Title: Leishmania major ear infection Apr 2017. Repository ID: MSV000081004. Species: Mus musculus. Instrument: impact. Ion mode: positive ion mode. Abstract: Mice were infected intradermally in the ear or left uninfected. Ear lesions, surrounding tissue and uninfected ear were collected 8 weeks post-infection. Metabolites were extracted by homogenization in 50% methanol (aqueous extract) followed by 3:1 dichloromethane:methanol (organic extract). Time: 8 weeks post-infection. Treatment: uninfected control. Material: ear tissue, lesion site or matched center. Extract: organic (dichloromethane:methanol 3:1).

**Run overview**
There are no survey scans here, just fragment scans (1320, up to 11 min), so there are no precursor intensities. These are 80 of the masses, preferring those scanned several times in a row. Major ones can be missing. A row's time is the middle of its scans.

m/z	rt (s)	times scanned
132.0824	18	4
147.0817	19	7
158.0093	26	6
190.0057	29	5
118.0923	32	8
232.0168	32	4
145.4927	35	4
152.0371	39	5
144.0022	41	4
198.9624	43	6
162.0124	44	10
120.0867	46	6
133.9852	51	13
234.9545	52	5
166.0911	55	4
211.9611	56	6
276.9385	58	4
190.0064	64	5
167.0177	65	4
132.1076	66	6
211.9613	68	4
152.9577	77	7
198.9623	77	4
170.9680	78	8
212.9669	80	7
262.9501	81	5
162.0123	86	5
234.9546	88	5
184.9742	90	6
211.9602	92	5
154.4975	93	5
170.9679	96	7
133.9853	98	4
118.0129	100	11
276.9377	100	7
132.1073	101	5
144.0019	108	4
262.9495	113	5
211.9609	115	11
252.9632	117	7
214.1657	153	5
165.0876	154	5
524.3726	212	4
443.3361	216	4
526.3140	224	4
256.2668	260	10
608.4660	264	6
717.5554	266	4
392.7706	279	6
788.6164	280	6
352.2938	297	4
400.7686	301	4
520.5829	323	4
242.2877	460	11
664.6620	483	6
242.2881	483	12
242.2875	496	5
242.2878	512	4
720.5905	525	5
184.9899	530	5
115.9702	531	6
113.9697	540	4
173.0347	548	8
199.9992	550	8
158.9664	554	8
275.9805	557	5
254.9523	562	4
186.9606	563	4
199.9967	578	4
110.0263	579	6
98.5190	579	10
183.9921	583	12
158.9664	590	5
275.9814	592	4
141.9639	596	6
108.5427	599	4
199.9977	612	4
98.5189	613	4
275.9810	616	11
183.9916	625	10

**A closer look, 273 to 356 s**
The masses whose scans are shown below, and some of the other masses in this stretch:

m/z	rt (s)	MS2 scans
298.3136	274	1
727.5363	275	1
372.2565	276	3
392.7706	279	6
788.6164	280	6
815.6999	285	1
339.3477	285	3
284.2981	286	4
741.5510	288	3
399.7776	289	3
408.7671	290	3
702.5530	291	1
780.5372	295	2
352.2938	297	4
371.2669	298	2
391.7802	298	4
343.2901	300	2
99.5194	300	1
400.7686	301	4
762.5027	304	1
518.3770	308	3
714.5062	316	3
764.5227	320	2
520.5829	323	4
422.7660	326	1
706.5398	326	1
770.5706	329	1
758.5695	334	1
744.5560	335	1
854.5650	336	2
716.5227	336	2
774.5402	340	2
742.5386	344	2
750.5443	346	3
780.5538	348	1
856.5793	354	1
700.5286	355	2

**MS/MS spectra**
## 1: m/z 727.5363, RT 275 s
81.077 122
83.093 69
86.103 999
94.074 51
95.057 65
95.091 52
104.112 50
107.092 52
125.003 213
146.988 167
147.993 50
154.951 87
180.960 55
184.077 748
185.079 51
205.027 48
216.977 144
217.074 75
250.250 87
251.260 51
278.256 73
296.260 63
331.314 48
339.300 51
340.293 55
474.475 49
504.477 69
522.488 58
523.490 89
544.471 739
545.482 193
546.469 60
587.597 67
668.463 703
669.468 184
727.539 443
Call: Ion formula probably C38H77N2NaO7P+.
Assigned peaks: 184.077 C12H10NO+ | 250.250 C15H33NNa+ | 296.260 C18H34NO2+ | 668.463 C35H68NNaO7P+ (loss of C3H9N) | 727.539 precursor

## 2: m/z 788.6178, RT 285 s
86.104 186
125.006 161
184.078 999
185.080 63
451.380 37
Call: Ion C44H87NO8P+, likely [M+H]+ of C44H86NO8P; structure open. Class: Glycerophospholipids.
Assigned peaks: 184.078 C12H10NO+

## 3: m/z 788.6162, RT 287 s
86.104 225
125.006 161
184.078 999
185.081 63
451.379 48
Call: Ion C44H87NO8P+, likely [M+H]+ of C44H86NO8P; structure open. Class: Glycerophospholipids.
Assigned peaks: 184.078 C12H10NO+ | 451.379 C28H51O4+

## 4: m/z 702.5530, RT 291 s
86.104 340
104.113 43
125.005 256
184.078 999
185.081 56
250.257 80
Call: Ion C39H76NO9+, likely [M+H]+ of C39H75NO9; structure open.
Assigned peaks: 184.078 C12H10NO+

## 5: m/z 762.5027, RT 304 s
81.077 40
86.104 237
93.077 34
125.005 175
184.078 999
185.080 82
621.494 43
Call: Ion formula probably C41H74NNaO8P+. Class: Glycerophospholipids. Another ion of the same compound would help confirm this.
Assigned peaks: 184.078 C12H10NO+

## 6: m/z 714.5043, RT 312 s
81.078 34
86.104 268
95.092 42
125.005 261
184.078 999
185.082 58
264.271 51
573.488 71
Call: The ion is C39H73NO8P+. Class: Glycerophospholipids. A better scan would help confirm this.
Assigned peaks: 184.078 C12H10NO+ | 264.271 C18H34N+ | 573.488 C37H65O4+

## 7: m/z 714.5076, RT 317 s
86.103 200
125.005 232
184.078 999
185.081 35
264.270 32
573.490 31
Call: Ion C39H73NO8P+, likely [M+H]+ of C39H72NO8P; structure open. Class: Glycerophospholipids.
Assigned peaks: 184.078 C12H10NO+

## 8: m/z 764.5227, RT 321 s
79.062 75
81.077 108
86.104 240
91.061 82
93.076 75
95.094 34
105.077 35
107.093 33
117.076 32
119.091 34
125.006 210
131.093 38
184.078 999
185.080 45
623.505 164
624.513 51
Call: The ion is C43H75NO8P+. Class: Glycerophospholipids.
Assigned peaks: 184.078 C12H10NO+ | 624.513 C37H71NO4P+

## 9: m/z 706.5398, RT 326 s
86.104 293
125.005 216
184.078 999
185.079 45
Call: Ion C38H77NO8P+, likely [M+H]+ of C38H76NO8P; structure open. Class: Glycerophospholipids. A better scan would help confirm this.
Assigned peaks: 184.078 C12H10NO+

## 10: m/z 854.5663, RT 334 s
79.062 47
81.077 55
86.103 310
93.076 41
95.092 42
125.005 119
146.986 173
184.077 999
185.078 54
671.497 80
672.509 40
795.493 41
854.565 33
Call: Ion C50H81NO8P+, likely [M+H]+ of C50H80NO8P; structure open. Class: Glycerophospholipids.
Assigned peaks: 146.986 C4H4O4P+ | 184.077 C12H10NO+ | 795.493 C47H72O8P+ (loss of C3H9N) | 854.565 precursor

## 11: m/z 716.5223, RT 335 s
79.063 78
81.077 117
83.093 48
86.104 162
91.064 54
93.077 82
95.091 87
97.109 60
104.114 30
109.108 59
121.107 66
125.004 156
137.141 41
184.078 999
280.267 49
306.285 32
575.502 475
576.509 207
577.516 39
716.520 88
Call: The ion is C39H75NO8P+. Class: Glycerophospholipids. A better scan would help confirm this.
Assigned peaks: 184.078 C12H10NO+ | 280.267 C18H34NO+ | 716.520 precursor

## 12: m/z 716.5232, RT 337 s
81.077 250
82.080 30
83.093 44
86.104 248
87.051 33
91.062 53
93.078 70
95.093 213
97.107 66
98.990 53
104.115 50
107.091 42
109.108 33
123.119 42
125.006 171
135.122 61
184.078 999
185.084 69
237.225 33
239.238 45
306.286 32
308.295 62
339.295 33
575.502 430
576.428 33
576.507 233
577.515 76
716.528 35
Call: The ion is C39H75NO8P+. Class: Glycerophospholipids.
Assigned peaks: 123.119 C9H15+ | 184.078 C12H10NO+ | 239.238 C16H31O+ | 308.295 C20H38NO+ | 575.502 C37H67O4+ | 716.528 precursor

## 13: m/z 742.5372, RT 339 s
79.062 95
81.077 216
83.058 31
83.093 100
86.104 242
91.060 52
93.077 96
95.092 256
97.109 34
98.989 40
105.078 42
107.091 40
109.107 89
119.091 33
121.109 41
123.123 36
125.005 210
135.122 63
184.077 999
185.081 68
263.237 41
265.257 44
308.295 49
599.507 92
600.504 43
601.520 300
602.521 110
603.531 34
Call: The ion is C41H77NO8P+.
Assigned peaks: 184.077 C12H10NO+ | 263.237 C18H31O+ | 308.295 C20H38NO+ | 599.507 C39H67O4+ | 600.504 C38H66NO4+ | 601.520 C39H69O4+

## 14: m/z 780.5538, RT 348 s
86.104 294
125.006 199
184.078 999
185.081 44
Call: The ion is C42H80NNaO8P+. Class: Glycerophospholipids. Another ion of the same compound would help confirm this.
Assigned peaks: 184.078 C12H10NO+

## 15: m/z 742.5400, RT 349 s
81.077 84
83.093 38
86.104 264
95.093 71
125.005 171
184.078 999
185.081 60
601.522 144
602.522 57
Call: The ion is C41H77NO8P+. Class: Glycerophospholipids.
Assigned peaks: 184.078 C12H10NO+ | 601.522 C39H69O4+

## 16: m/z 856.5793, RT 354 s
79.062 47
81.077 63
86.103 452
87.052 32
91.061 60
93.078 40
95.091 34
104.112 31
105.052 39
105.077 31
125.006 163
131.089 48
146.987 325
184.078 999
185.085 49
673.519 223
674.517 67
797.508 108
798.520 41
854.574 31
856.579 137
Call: The ion is C48H84NNaO8P+. Another ion of the same compound would help confirm this.
Assigned peaks: 184.078 C12H10NO+ | 797.508 C45H75NaO8P+ (loss of C3H9N)

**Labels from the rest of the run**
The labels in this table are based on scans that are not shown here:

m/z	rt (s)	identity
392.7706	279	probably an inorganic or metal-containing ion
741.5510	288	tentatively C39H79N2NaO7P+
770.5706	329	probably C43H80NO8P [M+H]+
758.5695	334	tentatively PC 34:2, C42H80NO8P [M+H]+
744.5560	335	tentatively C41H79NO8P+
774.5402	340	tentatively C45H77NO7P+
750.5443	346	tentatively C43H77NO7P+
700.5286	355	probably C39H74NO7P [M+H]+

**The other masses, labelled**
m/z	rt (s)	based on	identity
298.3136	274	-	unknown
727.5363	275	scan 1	tentatively C38H77N2NaO7P+
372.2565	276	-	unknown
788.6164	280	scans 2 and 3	probably C44H86NO8P [M+H]+
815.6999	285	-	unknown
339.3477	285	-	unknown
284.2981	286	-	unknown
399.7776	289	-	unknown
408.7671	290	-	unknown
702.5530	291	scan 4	probably C39H75NO9 [M+H]+
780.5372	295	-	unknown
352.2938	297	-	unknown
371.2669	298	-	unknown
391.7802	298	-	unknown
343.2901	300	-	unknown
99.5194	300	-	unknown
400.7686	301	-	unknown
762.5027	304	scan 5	tentatively C41H74NNaO8P+
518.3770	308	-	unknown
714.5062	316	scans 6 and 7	probably C39H72NO8P [M+H]+
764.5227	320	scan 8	C43H75NO8P+
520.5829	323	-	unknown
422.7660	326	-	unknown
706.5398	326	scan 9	probably C38H76NO8P [M+H]+
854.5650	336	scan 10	probably C50H80NO8P [M+H]+
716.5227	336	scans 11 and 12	probably C39H75NO8P+
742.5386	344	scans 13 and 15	C41H77NO8P+
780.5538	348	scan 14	probably C42H80NNaO8P+
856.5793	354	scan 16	probably C48H84NNaO8P+